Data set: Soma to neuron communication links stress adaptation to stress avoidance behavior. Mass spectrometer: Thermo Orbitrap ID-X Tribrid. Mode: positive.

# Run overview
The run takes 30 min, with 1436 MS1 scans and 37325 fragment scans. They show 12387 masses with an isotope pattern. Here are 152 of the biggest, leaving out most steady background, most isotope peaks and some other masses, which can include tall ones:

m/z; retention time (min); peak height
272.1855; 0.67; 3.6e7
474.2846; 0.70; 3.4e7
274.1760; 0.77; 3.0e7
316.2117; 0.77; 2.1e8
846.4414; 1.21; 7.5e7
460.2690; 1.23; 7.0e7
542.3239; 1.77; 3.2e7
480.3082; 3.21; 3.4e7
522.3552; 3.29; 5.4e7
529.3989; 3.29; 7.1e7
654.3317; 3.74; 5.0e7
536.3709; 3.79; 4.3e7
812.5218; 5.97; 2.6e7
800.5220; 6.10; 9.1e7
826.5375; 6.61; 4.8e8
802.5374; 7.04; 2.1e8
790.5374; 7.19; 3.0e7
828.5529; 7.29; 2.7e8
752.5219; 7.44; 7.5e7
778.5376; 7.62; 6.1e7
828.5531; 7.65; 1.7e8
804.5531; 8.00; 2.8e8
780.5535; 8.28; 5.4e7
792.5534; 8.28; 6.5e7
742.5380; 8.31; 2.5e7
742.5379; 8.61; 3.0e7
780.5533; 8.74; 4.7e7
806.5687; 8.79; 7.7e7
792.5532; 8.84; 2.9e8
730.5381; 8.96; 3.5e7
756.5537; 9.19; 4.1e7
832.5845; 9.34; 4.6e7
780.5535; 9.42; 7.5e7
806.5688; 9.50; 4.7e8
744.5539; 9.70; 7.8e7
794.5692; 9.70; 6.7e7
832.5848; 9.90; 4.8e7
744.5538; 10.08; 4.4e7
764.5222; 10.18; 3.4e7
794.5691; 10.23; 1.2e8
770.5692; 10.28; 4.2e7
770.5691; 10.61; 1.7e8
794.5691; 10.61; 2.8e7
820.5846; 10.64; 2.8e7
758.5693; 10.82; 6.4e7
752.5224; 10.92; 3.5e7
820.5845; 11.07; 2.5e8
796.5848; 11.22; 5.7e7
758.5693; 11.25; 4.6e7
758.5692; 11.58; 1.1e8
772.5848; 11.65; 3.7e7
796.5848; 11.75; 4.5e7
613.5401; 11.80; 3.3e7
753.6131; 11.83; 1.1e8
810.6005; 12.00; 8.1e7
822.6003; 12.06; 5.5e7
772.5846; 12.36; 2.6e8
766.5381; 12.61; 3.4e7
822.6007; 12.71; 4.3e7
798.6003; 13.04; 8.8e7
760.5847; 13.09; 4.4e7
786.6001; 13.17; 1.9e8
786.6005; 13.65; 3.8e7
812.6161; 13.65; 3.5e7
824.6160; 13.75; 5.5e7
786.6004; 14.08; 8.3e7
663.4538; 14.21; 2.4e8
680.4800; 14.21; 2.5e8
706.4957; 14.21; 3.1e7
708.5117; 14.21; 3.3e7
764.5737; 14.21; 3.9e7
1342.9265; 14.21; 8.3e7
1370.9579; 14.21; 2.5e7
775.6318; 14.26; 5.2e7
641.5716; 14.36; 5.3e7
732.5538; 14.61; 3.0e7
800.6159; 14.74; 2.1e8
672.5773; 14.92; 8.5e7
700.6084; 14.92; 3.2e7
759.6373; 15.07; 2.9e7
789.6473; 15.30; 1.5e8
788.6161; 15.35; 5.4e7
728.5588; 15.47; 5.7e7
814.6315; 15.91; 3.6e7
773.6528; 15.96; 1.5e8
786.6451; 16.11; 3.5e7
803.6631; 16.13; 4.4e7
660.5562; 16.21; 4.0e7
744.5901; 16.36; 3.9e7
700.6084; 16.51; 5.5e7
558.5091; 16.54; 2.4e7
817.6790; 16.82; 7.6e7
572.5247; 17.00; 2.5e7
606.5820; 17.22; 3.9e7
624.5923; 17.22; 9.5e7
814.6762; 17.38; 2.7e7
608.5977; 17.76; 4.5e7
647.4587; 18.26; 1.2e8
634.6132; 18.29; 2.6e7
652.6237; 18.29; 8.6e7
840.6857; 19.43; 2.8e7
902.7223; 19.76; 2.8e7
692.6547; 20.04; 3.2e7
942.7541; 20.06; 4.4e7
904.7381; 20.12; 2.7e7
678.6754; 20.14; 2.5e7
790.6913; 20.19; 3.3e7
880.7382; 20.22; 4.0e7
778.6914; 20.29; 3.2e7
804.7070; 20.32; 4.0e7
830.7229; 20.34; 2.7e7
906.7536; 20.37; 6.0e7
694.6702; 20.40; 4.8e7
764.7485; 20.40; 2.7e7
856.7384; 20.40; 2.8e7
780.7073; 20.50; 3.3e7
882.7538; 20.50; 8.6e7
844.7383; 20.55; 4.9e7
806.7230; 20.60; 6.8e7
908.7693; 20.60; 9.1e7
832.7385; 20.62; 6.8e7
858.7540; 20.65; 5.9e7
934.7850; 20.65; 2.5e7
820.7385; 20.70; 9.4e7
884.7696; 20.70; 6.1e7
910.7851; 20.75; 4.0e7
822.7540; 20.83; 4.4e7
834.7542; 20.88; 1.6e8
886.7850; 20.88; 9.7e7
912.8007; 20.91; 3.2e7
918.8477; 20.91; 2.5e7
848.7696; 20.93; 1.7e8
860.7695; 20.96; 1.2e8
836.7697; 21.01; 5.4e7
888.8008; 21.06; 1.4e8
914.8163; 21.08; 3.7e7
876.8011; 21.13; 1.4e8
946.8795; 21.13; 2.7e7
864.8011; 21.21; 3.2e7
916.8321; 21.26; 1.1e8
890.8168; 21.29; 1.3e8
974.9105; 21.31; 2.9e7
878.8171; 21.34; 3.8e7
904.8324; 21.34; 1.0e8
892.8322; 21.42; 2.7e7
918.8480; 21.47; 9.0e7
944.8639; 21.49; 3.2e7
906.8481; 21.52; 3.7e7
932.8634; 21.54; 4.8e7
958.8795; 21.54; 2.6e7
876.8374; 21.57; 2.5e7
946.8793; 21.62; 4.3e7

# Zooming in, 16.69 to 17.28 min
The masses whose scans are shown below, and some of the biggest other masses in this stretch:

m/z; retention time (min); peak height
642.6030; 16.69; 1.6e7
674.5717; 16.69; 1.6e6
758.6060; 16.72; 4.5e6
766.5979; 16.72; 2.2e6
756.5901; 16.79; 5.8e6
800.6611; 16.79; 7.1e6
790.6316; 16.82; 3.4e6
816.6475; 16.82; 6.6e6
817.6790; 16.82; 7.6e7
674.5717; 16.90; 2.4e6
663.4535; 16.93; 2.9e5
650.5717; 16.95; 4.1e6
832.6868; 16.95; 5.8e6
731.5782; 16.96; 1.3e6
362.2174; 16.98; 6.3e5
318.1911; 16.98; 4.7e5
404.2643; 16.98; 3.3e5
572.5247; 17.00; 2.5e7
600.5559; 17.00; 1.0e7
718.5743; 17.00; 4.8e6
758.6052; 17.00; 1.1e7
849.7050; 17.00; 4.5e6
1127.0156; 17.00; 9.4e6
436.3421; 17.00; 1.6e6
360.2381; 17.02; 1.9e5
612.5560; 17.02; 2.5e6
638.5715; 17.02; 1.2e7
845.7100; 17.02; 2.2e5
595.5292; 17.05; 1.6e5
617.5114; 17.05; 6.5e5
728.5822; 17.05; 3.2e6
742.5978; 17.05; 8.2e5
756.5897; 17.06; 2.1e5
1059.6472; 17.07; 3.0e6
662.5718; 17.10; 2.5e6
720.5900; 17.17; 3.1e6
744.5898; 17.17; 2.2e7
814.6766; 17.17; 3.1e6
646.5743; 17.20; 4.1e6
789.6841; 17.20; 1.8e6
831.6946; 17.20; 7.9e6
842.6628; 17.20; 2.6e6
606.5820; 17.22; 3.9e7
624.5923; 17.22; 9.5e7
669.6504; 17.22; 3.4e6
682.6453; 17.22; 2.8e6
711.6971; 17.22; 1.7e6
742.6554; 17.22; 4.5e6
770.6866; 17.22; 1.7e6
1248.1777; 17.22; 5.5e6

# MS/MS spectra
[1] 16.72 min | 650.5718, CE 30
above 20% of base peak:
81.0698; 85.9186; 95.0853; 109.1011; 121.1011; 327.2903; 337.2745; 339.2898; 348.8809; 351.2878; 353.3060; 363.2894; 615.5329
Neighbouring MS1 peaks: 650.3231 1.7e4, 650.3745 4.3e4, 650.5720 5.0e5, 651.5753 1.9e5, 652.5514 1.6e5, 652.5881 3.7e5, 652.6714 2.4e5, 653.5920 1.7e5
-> Composition C40H76NO5+; not identified further. Class: Glycerolipids.
Peaks: 615.5329: C40H71O4+ (loss of H2O + NH3); 363.2894: C23H39O3+; 353.3060: C25H39N+•; 351.2878: C22H39O3+; 121.1011: C9H13+; 109.1011: C8H13+; 95.0853: C7H11+; 81.0698: C6H9+

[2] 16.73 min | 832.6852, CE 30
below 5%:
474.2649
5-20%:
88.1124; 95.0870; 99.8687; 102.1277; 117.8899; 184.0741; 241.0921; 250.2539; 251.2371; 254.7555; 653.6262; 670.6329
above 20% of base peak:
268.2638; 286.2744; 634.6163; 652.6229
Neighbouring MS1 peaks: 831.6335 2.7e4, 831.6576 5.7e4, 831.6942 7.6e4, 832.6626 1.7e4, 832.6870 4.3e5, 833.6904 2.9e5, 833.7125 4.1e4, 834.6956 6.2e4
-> Ion C47H94NO10+, likely [M+H]+ of C47H93NO10; structure open. Class: Sphingolipids.
Peaks: 670.6329: C41H84NO5+; 652.6229: C41H82NO4+; 286.2744: C17H36NO2+; 268.2638: C17H34NO+; 251.2371: C17H31O+; 241.0921: C8H17O8+; 102.1277: C6H16N+; 88.1124: C5H14N+

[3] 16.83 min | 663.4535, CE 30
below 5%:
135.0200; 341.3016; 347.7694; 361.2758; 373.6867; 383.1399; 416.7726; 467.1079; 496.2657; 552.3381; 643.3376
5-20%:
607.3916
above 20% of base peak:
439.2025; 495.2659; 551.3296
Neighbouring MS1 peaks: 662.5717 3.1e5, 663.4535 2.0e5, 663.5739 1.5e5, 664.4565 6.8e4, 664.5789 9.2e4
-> [M+H]+ of Tris(2,4-di-tert-butylphenyl)phosphate (C42H63O4P); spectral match. CC(C)(C)c1ccc(OP(=O)(Oc2ccc(C(C)(C)C)cc2C(C)(C)C)Oc2ccc(C(C)(C)C)cc2C(C)(C)C)c(C(C)(C)C)c1. Compound class: Organic acids and derivatives > Organic phosphoric acids and derivatives.
Peaks: 607.3916: C38H56O4P+ (loss of C4H8); 495.2659: C30H40O4P+; 439.2025: C26H32O4P+; 383.1399: C22H24O4P+

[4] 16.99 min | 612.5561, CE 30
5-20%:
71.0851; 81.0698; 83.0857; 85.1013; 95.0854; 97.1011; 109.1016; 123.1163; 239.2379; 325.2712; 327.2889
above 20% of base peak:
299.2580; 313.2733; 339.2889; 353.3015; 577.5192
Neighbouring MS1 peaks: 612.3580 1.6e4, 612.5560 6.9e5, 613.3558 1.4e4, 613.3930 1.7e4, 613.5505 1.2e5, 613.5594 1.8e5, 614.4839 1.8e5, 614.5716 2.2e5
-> [M+NH4]+ of DG 16:0_18:1, C37H70O5 (rule-based lipid annotation).
Peaks: 577.5192: C37H69O4+ (loss of H2O + NH3); 339.2889: C21H39O3+; 327.2889: C20H39O3+; 313.2733: C19H37O3+; 299.2580: C18H35O3+; 123.1163: C9H15+; 109.1016: C8H13+; 97.1011: C7H13+; 95.0854: C7H11+; 85.1013: C6H13+; 83.0857: C6H11+; 81.0698: C6H9+; 71.0851: C5H11+

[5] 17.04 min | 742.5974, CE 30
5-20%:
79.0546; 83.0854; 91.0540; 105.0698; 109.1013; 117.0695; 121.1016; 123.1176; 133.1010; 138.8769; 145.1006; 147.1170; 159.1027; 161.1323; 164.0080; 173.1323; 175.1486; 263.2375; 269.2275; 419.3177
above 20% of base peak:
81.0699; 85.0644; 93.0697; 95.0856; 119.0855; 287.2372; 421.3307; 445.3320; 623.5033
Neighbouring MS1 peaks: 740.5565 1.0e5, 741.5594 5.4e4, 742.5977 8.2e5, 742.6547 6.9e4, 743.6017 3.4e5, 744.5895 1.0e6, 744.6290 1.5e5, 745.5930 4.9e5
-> Ion formula probably C46H80NO6+.
Peaks: 623.5033: C41H67O4+; 421.3307: C26H45O4+; 287.2372: C20H31O+; 175.1486: C13H19+; 173.1323: C13H17+; 161.1323: C12H17+; 147.1170: C11H15+; 145.1006: C11H13+; 133.1010: C10H13+; 121.1016: C9H13+; 119.0855: C9H11+; 117.0695: C9H9+; 109.1013: C8H13+; 105.0698: C8H9+; 95.0856: C7H11+; 93.0697: C7H9+; 91.0540: C7H7+; 85.0644: C5H9O+; 83.0854: C6H11+; 81.0699: C6H9+; 79.0546: C6H7+

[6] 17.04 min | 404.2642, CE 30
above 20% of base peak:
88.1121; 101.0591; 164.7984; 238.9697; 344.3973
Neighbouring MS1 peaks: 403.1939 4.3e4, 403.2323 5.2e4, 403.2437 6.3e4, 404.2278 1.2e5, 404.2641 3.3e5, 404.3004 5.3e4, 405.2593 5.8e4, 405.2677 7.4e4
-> Ion formula probably C20H38NO7+.
Peaks: 101.0591: C5H9O2+; 88.1121: C5H14N+

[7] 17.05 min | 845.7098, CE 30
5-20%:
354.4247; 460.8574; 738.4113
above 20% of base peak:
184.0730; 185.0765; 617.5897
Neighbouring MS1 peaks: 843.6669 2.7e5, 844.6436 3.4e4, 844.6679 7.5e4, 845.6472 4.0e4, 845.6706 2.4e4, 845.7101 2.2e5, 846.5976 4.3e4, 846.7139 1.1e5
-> A weak lead: PC O-40:2, C48H94NO7P, [M+NH4]+.

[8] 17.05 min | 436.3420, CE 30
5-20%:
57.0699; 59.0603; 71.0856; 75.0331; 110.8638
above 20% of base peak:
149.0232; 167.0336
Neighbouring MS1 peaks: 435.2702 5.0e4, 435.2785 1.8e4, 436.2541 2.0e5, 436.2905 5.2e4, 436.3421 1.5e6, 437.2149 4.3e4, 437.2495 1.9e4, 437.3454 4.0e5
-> Ion C26H46NO4+, likely [M+NH4]+ of C26H42O4; structure open. Class: Benzene and substituted derivatives.
Peaks: 167.0336: C8H7O4+; 149.0232: C8H5O3+; 71.0856: C5H11+; 57.0699: C4H9+
Ranked candidates for C26H42O4 [M+NH4]+: 0.11 Dinonyl phthalate, CCCCCCCCCOC(=O)c1ccccc1C(=O)OCCCCCCCCC; 0.05 Octyl decyl phthalate, CCCCCCCCCCOC(=O)c1ccccc1C(=O)OCCCCCCCC; 0.04 1-O-heptyl 2-O-undecyl benzene-1,2-dicarboxylate, CCCCCCCCCCCOC(=O)c1ccccc1C(=O)OCCCCCCC; 0.03 bis(2-ethylheptyl) benzene-1,2-dicarboxylate, CCCCCC(CC)COC(=O)c1ccccc1C(=O)OCC(CC)CCCCC; 0.77 not listed

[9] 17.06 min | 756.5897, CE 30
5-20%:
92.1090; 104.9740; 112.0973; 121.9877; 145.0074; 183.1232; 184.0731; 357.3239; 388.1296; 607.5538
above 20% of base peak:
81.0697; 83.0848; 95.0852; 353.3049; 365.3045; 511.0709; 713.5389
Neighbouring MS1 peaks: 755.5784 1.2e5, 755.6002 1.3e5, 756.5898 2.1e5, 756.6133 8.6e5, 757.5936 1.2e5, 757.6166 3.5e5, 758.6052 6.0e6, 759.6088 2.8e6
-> Likely the lipid PE 38:1 (C43H84NO8P, [M+H-H2O]+). The spectrum may be mixed.
Peaks: 365.3045: C23H41O3+; 353.3049: C22H41O3+; 184.0731: C5H15NO4P+; 104.9740: C2H2O3P+; 95.0852: C7H11+; 83.0848: C6H11+; 81.0697: C6H9+

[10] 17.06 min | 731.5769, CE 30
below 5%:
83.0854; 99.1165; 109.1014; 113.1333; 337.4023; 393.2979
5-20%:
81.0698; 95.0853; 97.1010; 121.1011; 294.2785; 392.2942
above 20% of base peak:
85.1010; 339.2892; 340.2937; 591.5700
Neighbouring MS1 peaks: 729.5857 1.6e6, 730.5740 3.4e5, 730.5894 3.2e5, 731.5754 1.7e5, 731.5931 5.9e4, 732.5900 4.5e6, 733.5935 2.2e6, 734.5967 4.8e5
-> Composition C41H81NO7P+; not identified further. Class: Glycerophospholipids. The selected precursor is its M+1 isotope peak.

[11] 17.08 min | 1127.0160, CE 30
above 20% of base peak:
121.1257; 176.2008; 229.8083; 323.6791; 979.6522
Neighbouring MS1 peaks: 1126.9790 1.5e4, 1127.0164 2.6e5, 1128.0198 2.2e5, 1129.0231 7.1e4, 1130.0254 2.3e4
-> Ion formula probably C68H136NO10+. This ion alone may not settle the call. Much of the strong signal is not assigned to this ion.

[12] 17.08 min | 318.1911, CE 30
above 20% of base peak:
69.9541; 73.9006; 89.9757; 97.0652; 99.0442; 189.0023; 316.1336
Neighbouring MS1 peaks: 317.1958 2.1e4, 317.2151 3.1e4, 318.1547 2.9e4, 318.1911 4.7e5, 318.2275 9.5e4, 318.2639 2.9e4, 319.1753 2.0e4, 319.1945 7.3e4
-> Ion formula probably C15H28NO6+. This scan alone may not settle the call. Much of the strong signal is not assigned to this ion.

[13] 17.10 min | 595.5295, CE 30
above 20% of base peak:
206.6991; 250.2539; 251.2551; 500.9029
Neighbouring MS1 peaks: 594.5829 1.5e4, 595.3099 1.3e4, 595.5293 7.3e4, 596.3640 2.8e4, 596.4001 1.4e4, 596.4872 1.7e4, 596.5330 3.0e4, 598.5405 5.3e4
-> Ion formula probably C37H71O5+. This ion alone may not settle the call. Much of the strong signal is not assigned to this ion.

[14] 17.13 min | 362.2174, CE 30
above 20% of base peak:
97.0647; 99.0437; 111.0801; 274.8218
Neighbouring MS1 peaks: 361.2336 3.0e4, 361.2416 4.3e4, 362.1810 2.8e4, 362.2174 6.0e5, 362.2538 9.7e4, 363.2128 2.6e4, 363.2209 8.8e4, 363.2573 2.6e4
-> Ion formula probably C17H32NO7+.
Peaks: 111.0801: C7H11O+; 99.0437: C5H7O2+; 97.0647: C6H9O+
Ranked candidates for C17H28O7 [M+NH4]+: 0.34 [6-oxo-6-(2-prop-2-enoyloxyethoxy)hexyl] 6-hydroxyhexanoate, C=CC(=O)OCCOC(=O)CCCCCOC(=O)CCCCCO; 0.14 Monic acid A, CC(=CC(=O)O)CC1OCC(CC2OC2C(C)C(C)O)C(O)C1O; 0.52 not listed

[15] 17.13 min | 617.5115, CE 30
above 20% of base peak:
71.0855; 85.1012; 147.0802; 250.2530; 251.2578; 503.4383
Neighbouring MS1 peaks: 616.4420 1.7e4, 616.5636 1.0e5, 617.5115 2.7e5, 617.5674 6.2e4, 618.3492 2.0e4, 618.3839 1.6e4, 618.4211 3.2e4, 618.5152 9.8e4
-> Comes out with scan 4, and the two masses fit one molecule, C37H70O5, as [M+NH4]+ there and [M+Na]+ here. That would make the ion C37H70NaO5+.

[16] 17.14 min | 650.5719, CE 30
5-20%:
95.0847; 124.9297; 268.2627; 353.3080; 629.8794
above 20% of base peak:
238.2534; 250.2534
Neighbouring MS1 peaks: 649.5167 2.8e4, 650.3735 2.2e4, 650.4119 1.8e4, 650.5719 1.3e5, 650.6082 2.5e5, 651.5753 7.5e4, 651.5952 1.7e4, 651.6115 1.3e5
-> Composition C40H76NO5+; not identified further. Class: Glycerolipids. This scan alone may not settle the call. The spectrum may be mixed.
Peaks: 353.3080: C25H39N+•; 268.2627: C17H34NO+; 250.2534: C17H32N+; 238.2534: C16H32N+; 95.0847: C7H11+

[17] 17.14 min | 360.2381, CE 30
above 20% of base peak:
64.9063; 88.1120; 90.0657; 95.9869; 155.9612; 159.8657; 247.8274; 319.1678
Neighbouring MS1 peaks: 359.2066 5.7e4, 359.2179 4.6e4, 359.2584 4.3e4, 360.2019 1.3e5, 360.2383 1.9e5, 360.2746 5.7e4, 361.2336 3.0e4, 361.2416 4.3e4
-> Ion formula probably C18H34NO6+. This ion alone may not settle the call. Much of the strong signal is not assigned to this ion. The spectrum may be mixed.

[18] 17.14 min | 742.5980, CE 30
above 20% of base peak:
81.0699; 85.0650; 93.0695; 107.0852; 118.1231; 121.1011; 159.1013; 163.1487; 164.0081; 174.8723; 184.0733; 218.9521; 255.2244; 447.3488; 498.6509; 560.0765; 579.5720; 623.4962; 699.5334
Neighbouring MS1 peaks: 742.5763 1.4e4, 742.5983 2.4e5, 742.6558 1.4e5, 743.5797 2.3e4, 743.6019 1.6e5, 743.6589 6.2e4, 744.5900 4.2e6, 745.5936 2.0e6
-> Fragments with one fitting formula: 159.1013 C8H15O3+, 121.1011 C9H13+, 107.0852 C8H11+, 93.0695 C7H9+, 85.0650 C5H9O+, 81.0699 C6H9+.

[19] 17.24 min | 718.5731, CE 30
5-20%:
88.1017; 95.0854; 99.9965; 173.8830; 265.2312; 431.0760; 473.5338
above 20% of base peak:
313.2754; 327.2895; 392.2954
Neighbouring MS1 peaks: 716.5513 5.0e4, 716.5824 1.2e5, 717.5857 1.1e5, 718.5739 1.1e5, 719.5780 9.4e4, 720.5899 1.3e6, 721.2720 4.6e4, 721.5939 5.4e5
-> A weak lead: PE O-35:1, C40H80NO7P, [M+H]+.
Peaks: 327.2895: C20H39O3+; 313.2754: C22H35N+•; 95.0854: C7H11+

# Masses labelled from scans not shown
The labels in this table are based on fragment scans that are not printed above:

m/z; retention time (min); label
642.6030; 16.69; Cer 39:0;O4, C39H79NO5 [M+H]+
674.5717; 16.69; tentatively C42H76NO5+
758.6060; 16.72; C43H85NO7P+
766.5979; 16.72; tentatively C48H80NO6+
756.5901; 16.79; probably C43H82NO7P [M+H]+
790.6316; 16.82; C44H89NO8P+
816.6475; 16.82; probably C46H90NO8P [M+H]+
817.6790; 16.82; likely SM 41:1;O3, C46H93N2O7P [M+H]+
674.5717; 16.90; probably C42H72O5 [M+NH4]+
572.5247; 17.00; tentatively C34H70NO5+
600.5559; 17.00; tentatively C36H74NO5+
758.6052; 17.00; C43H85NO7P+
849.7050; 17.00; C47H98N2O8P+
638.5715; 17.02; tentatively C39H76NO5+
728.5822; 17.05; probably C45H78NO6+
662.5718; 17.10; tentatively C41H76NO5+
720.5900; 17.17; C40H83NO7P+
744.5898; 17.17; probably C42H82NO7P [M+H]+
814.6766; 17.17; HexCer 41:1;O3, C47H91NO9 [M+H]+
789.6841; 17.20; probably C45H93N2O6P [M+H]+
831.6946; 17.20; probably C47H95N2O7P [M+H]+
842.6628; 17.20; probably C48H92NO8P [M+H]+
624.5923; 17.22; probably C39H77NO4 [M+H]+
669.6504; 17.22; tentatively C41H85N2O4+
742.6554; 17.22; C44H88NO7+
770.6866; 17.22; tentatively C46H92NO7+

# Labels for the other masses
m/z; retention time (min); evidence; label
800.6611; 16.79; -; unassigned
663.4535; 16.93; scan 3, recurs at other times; putatively Tris(2,4-di-tert-butylphenyl)phosphate, C42H63O4P [M+H]+, usually a lab contaminant (perhaps background, or a peak's tail)
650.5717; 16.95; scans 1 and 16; C40H76NO5+
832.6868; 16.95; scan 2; probably C47H93NO10 [M+H]+
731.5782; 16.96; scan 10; perhaps an isotope peak of C41H81NO7P+
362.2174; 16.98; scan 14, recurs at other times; tentatively C17H32NO7+ (perhaps background, or a peak's tail)
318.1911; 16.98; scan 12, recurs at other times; tentatively C15H28NO6+ (the spectrum may be mixed) (perhaps background, or a peak's tail)
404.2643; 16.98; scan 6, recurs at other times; tentatively C20H38NO7+ (perhaps background, or a peak's tail)
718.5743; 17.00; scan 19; tentatively PE O-35:1, C40H80NO7P [M+H]+
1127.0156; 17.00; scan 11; tentatively C68H136NO10+ (the spectrum may be mixed)
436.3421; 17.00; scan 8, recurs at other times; probably C26H42O4 [M+NH4]+ (perhaps background, or a peak's tail)
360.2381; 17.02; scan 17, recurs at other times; tentatively C18H34NO6+ (the spectrum may be mixed) (perhaps background, or a peak's tail)
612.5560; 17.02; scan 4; DG 16:0_18:1, C37H70O5 [M+NH4]+
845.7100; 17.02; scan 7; tentatively PC O-40:2, C48H94NO7P [M+NH4]+
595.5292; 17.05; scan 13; tentatively C37H71O5+ (the spectrum may be mixed)
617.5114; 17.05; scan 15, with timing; probably [M+Na]+ of the molecule that gives 612.5560 (DG 16:0_18:1)
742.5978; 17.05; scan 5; tentatively C46H80NO6+
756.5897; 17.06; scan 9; likely PE 38:1, C43H84NO8P [M+H-H2O]+ (the spectrum may be mixed)
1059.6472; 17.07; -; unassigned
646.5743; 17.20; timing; probably [M+Na]+ of the molecule that gives 624.5923 (C39H77NO4)
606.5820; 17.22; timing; probably [M+H-H2O]+ of the molecule that gives 624.5923 (C39H77NO4)
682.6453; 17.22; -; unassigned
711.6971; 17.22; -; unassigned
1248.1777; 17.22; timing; probably [2M+H]+ of the molecule that gives 624.5923 (C39H77NO4)

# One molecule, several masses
- At 17.02 min, 2 masses probably come from one molecule, DG 16:0_18:1 (C37H70O5): 612.5560 [M+NH4]+ and 617.5114 [M+Na]+.
- At 17.22 min, 4 masses probably come from one molecule, C39H77NO4: 624.5923 [M+H]+, 646.5743 [M+Na]+, 606.5820 [M+H-H2O]+ and 1248.1777 [2M+H]+.